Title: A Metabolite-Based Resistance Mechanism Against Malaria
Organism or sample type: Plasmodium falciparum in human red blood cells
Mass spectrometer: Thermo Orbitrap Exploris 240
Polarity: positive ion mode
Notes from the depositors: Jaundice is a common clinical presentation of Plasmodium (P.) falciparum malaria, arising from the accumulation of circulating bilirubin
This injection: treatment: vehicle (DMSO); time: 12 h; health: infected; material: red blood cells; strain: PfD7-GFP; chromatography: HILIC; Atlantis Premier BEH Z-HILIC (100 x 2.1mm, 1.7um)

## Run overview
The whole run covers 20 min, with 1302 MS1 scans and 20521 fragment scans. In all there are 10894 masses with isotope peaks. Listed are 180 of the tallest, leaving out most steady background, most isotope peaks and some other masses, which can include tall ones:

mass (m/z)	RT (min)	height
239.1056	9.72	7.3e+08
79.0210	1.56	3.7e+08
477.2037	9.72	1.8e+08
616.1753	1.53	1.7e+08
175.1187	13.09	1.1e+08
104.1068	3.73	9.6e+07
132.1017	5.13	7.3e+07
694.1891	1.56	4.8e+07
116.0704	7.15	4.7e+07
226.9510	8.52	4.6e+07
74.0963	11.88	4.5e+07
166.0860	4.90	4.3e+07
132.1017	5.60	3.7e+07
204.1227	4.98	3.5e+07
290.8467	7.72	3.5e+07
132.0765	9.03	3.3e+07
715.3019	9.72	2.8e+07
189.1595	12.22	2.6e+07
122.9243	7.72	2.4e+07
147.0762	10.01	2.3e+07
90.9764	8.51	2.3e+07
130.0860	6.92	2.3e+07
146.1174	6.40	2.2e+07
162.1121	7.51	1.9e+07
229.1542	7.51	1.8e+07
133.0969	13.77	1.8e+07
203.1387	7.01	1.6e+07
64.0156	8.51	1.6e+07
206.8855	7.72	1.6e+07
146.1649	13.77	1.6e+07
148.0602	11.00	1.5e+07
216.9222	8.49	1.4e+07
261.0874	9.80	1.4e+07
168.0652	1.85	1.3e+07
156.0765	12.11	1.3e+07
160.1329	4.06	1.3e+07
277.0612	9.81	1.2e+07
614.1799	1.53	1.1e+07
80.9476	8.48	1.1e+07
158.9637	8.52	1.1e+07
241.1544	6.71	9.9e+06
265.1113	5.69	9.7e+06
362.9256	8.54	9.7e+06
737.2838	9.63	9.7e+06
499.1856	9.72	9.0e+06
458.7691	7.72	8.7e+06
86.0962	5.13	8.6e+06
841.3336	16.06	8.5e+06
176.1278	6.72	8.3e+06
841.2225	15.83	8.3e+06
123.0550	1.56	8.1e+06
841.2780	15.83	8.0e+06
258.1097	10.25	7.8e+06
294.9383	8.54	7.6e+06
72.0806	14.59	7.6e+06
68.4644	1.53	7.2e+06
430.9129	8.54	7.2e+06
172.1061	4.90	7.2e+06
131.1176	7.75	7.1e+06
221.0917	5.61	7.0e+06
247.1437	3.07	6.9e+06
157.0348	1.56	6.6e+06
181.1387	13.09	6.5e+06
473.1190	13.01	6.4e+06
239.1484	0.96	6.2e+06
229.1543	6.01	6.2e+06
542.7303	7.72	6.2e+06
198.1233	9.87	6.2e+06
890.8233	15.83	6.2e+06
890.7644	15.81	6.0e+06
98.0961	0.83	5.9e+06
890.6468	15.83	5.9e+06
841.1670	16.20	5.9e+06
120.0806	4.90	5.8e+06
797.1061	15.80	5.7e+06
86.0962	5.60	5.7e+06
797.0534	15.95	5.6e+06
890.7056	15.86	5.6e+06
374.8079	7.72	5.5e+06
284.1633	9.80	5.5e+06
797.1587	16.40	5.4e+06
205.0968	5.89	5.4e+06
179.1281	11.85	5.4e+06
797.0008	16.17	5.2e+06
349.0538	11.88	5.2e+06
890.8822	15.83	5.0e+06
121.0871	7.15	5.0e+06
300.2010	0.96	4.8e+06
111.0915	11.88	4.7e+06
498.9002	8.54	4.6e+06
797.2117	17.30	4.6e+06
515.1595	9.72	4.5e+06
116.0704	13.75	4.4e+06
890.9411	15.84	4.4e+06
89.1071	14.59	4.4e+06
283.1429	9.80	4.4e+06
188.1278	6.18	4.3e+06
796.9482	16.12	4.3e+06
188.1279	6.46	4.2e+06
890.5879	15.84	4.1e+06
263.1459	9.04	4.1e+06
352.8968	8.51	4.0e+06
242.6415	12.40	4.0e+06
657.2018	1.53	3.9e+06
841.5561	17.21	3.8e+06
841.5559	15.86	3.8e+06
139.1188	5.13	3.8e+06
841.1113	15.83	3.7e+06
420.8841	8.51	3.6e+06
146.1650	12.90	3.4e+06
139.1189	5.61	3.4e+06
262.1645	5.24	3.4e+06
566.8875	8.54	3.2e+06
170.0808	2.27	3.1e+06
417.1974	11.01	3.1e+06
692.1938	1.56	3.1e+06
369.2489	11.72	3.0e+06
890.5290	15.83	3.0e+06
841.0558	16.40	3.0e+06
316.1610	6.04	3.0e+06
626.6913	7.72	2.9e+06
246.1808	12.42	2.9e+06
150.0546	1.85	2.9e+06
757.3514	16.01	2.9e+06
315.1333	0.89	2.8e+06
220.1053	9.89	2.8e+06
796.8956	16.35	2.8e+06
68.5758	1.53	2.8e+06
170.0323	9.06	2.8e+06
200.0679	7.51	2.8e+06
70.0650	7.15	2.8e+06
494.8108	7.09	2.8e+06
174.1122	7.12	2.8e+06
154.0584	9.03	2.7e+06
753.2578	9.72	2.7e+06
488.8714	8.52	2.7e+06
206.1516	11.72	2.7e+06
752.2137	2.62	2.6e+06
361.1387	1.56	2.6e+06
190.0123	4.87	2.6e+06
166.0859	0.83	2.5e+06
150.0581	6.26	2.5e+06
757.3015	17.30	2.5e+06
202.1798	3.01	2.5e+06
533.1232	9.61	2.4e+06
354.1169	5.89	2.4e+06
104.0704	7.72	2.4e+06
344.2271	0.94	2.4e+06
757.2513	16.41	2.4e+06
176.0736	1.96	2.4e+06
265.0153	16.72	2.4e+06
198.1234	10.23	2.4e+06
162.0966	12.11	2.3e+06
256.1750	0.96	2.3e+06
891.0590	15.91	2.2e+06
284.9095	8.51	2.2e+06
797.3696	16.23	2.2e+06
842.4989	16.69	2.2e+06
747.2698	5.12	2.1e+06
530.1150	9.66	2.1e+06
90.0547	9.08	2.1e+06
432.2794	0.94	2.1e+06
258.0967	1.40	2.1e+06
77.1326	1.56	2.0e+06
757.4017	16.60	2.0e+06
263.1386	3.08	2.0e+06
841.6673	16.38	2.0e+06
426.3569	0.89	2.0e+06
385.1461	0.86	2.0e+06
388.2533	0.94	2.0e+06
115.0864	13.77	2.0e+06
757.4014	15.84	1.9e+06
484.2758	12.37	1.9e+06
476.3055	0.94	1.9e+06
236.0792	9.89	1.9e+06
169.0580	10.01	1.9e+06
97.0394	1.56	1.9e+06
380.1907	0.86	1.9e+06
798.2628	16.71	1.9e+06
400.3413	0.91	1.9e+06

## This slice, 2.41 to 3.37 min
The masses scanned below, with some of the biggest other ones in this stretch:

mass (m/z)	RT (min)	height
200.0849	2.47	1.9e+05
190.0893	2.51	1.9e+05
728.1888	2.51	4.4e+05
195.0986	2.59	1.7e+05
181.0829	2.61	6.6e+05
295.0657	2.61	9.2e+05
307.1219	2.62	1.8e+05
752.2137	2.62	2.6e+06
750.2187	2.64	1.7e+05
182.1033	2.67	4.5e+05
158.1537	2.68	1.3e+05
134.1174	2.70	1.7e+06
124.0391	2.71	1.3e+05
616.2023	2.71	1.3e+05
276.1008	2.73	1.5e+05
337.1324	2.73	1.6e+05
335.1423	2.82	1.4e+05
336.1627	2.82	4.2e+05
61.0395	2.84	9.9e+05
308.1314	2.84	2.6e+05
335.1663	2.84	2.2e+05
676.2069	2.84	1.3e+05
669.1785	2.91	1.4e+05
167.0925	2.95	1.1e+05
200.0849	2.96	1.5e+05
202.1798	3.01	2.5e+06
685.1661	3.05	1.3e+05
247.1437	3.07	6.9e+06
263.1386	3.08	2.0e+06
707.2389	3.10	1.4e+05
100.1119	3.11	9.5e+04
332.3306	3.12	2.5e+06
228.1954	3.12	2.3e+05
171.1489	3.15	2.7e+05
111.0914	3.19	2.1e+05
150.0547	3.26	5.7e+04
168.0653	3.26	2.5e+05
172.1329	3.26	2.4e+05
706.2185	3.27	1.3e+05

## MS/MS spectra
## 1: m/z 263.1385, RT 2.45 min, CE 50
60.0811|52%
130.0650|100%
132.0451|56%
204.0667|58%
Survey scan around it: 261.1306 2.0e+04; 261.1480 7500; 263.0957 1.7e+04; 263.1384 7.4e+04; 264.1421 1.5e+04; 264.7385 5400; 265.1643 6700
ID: Tentative composition C14H19N2O3+.
Peak formulas, by exact mass:
- 60.0811 C3H10N+
- 130.0650 C9H8N+
- 132.0451 C8H6NO+
Candidates for C14H18N2O3 [M+H]+, with the chance of each:
- C[N+](C)(C)C(Cc1c[nH]c2ccc(O)cc12)C(=O)[O-] 11%
- not listed 89%

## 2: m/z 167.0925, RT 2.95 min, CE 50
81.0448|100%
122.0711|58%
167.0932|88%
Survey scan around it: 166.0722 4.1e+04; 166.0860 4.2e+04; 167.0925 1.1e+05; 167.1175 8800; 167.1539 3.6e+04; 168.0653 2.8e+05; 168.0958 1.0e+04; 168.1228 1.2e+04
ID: Likely formula C7H10N4O ([M+H]+, ion C7H11N4O+).
Peak formulas, by exact mass:
- 81.0448 C4H5N2+ (loss of C3H6N2O)
- 122.0711 C6H8N3+ (loss of CH3NO)
- 167.0932 precursor
Candidates for C7H10N4O [M+H]+, with the chance of each:
- 4-amino-5-formamidomethyl-2-methylpyrimidine, Cc1ncc(CNC=O)c(N)n1 38%
- 3-methyl-7,8-dihydro-4H-imidazo[4,5-d][1,3]diazepin-8-ol, Cn1cnc2c1NC=NCC2O 4%
- not listed 58%

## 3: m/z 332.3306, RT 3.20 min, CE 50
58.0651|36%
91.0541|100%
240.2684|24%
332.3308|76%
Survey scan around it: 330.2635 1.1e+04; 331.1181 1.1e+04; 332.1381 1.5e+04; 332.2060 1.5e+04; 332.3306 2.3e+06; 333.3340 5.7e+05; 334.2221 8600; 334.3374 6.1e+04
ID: [M]+ of C23H42N: Benzyl-dimethyl-tetradecylammonium, CCCCCCCCCCCCCC[N+](C)(C)Cc1ccccc1, or an isomer much like it. Likely class: Benzene and substituted derivatives.
Peak formulas, by exact mass:
- 58.0651 C3H8N+
- 91.0541 C7H7+
- 240.2684 C16H34N+ (loss of C7H8)
- 332.3308 precursor

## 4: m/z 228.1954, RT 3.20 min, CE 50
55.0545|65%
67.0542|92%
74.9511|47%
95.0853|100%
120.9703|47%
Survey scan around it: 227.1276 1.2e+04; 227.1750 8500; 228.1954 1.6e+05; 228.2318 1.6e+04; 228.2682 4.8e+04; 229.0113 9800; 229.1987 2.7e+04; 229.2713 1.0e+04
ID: The ion is C13H26NO2+.
Peak formulas, by exact mass:
- 55.0545 C4H7+
- 67.0542 C5H7+
- 95.0853 C7H11+

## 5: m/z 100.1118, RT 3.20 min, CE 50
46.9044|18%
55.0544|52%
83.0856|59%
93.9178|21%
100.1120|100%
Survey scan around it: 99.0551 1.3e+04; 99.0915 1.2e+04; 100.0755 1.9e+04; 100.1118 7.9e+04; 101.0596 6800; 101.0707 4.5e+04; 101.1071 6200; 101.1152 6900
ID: The ion is C6H14N+. Likely class: Organonitrogen compounds.
Peak formulas, by exact mass:
- 55.0544 C4H7+ (loss of C2H7N)
- 83.0856 C6H11+ (loss of NH3)
- 100.1120 precursor

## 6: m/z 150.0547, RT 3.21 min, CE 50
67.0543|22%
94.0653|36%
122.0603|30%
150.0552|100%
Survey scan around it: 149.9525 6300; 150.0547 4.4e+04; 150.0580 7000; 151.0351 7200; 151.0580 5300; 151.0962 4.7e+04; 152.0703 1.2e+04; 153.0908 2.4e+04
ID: The ion is C8H8NO2+.
Peak formulas, by exact mass:
- 67.0543 C5H7+ (loss of C3HNO2)
- 94.0653 C6H8N+ (loss of C2O2)
- 122.0603 C7H8NO+ (loss of CO)
- 150.0552 precursor
Candidates for C8H9NO3 [M+H-H2O]+, with the chance of each:
- Pyridoxal, Cc1ncc(CO)c(C=O)c1O 33%
- not listed 67%

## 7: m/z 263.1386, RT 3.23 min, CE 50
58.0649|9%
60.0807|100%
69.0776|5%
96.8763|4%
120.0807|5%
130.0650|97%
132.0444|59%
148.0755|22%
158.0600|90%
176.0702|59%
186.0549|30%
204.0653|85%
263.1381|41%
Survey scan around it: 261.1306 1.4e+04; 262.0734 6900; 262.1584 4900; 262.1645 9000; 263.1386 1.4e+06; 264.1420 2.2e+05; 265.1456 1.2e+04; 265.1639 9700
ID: The ion is C14H19N2O3+.
Peak formulas, by exact mass:
- 58.0649 C3H8N+
- 60.0807 C3H10N+
- 120.0807 C8H10N+
- 130.0650 C9H8N+
- 132.0444 C8H6NO+
- 148.0755 C9H10NO+
- 158.0600 C10H8NO+
- 176.0702 C10H10NO2+ (loss of C4H9NO)
- 186.0549 C11H8NO2+
- 204.0653 C11H10NO3+ (loss of C3H9N)
- 263.1381 precursor

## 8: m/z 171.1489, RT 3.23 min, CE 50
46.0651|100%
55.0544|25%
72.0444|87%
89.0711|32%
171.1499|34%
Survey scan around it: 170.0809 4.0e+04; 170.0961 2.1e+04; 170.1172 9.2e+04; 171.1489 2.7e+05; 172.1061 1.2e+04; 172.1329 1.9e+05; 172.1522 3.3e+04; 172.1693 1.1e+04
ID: Likely formula C9H18N2O ([M+H]+, ion C9H19N2O+). Likely class: Organic carbonic acids and derivatives.
Peak formulas, by exact mass:
- 46.0651 C2H8N+
- 55.0544 C4H7+
- 72.0444 C3H6NO+ (loss of C6H13N)
- 89.0711 C3H9N2O+ (loss of C6H10)
- 171.1499 precursor
Candidates for C9H18N2O [M+H]+, with the chance of each:
- 3-Cyclohexyl-1,1-dimethylurea, CN(C)C(=O)NC1CCCCC1 19%
- not listed 81%

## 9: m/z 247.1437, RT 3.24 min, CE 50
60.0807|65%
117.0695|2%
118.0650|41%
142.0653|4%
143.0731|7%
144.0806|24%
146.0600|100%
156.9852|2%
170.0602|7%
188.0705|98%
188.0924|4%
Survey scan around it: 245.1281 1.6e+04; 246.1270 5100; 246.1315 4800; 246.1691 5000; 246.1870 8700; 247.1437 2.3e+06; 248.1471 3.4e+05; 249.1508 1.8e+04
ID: Level 2: Hypaphorine | C14H18N2O2 | [M+H]+ | C[N+](C)(C)C(Cc1c[nH]c2ccccc12)C(=O)[O-]. (Carboxylic acids and derivatives).
Peak formulas, by exact mass:
- 60.0807 C3H10N+ protonated trimethylamine
- 117.0695 C9H9+
- 118.0650 C8H8N+ (piece *c1c[nH]c2ccccc12)
- 142.0653 C10H8N+
- 144.0806 C10H10N+
- 146.0600 C9H8NO+
- 170.0602 C11H8NO+
- 188.0705 C11H10NO2+ (loss of C3H9N)

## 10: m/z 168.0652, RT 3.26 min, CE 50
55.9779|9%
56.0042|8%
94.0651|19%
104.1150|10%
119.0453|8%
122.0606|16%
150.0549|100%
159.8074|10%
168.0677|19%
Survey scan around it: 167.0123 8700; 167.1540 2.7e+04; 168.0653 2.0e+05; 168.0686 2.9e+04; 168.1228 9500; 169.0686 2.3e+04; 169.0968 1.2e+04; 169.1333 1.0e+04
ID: Likely formula C8H9NO3 ([M+H]+, ion C8H10NO3+). Likely class: Pyridines and derivatives.
Peak formulas, by exact mass:
- 94.0651 C6H8N+ (loss of C2H2O3)
- 122.0606 C7H8NO+ (loss of CH2O2)
- 150.0549 C8H8NO2+ (loss of H2O)
Candidates for C8H9NO3 [M+H]+, with the chance of each:
- Pyridoxal, Cc1ncc(CO)c(C=O)c1O 14%
- not listed 86%

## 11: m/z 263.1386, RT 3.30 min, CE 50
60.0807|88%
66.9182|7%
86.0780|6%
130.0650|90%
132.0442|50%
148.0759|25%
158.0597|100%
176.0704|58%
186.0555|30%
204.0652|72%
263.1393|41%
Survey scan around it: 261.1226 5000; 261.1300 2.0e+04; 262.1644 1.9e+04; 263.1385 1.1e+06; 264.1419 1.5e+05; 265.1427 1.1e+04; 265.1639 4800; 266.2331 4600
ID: The ion is C14H19N2O3+.
Peak formulas, by exact mass:
- 60.0807 C3H10N+
- 130.0650 C9H8N+
- 132.0442 C8H6NO+
- 148.0759 C9H10NO+
- 158.0597 C10H8NO+
- 176.0704 C10H10NO2+ (loss of C4H9NO)
- 186.0555 C11H8NO2+
- 204.0652 C11H10NO3+ (loss of C3H9N)
- 263.1393 precursor

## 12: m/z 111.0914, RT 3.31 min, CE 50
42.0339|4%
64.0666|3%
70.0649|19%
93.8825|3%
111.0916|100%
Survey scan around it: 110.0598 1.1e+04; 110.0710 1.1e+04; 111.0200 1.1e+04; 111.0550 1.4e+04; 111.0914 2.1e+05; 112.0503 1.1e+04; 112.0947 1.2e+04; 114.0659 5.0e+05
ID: The ion is C6H11N2+.
Peak formulas, by exact mass:
- 42.0339 C2H4N+ (loss of C4H7N)
- 70.0649 C4H8N+ (loss of C2H3N)
- 111.0916 precursor

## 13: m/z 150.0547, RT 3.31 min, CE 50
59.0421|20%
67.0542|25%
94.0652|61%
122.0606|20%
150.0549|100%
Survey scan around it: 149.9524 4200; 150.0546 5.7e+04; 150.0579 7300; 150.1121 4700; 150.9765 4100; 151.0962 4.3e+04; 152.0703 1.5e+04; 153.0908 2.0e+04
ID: Likely formula C8H7NO2 ([M+H]+, ion C8H8NO2+).
Peak formulas, by exact mass:
- 67.0542 C5H7+ (loss of C3HNO2)
- 94.0652 C6H8N+ (loss of C2O2)
- 122.0606 C7H8NO+ (loss of CO)
- 150.0549 precursor
Candidates, with the chance of each:
- Pyridoxal, Cc1ncc(CO)c(C=O)c1O as [M+H-H2O]+ 14%
- 3-methylpyridine-2,5-dicarbaldehyde, Cc1cc(C=O)cnc1C=O as [M+H]+ 3%
- not listed 83%

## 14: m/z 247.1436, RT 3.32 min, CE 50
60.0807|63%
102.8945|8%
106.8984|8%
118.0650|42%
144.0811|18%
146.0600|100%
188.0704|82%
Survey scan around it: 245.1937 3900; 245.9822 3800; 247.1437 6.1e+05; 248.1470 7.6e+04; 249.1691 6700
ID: C14H18N2O2, seen as [M+H]+. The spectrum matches Hypaphorine, [O-]C(=O)C(Cc1c[nH]c2ccccc12)[N+](C)(C)C (MSI level 2). Class: Organic acids and derivatives / Carboxylic acids and derivatives.
Peak formulas, by exact mass:
- 60.0807 C3H10N+ protonated trimethylamine
- 118.0650 C8H8N+ (piece *c1c[nH]c2ccccc12)
- 144.0811 C10H10N+
- 146.0600 C9H8NO+
- 188.0704 C11H10NO2+ (loss of C3H9N)

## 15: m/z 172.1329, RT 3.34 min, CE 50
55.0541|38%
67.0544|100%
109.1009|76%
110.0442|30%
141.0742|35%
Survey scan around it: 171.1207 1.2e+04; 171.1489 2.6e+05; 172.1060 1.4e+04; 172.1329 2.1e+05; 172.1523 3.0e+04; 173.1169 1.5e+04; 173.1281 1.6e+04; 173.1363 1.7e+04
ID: The ion is C9H18NO2+.
Peak formulas, by exact mass:
- 55.0541 C4H7+
- 67.0544 C5H7+
- 109.1009 C8H13+ (loss of CH5NO2)

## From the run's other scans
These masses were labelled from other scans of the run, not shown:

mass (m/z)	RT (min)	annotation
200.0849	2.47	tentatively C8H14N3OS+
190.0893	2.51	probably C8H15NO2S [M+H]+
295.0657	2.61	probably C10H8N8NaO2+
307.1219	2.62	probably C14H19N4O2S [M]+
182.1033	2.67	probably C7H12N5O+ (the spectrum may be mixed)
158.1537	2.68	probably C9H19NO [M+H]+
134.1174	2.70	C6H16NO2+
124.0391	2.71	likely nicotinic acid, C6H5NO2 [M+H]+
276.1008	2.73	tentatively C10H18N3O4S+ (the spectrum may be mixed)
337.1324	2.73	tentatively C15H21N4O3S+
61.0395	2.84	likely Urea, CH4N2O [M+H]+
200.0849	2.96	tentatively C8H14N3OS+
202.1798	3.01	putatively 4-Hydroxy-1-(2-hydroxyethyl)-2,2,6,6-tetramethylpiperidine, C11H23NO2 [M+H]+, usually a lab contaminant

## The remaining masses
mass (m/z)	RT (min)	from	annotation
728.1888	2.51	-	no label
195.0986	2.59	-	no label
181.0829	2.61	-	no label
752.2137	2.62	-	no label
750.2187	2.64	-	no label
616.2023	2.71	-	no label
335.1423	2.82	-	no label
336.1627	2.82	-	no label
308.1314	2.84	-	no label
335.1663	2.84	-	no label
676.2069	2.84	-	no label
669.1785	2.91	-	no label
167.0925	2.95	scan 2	probably C7H10N4O [M+H]+
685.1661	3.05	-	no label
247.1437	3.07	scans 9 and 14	putatively Hypaphorine, C14H18N2O2 [M+H]+
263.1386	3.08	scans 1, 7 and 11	tentatively C14H19N2O3+
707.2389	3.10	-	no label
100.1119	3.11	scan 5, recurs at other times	C6H14N+ (perhaps background, or a peak's tail)
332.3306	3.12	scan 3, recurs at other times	Benzyl-dimethyl-tetradecylammonium or an isomer, C23H42N [M]+, usually a lab contaminant (perhaps background, or a peak's tail)
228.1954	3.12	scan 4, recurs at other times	C13H26NO2+ (perhaps background, or a peak's tail)
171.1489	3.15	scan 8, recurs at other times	probably C9H18N2O [M+H]+ (perhaps background, or a peak's tail)
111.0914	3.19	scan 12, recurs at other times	C6H11N2+ (perhaps background, or a peak's tail)
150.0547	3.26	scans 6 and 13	probably C8H7NO2 [M+H]+
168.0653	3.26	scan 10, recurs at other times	probably C8H9NO3 [M+H]+ (perhaps background, or a peak's tail)
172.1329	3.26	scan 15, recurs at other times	C9H18NO2+ (perhaps background, or a peak's tail)
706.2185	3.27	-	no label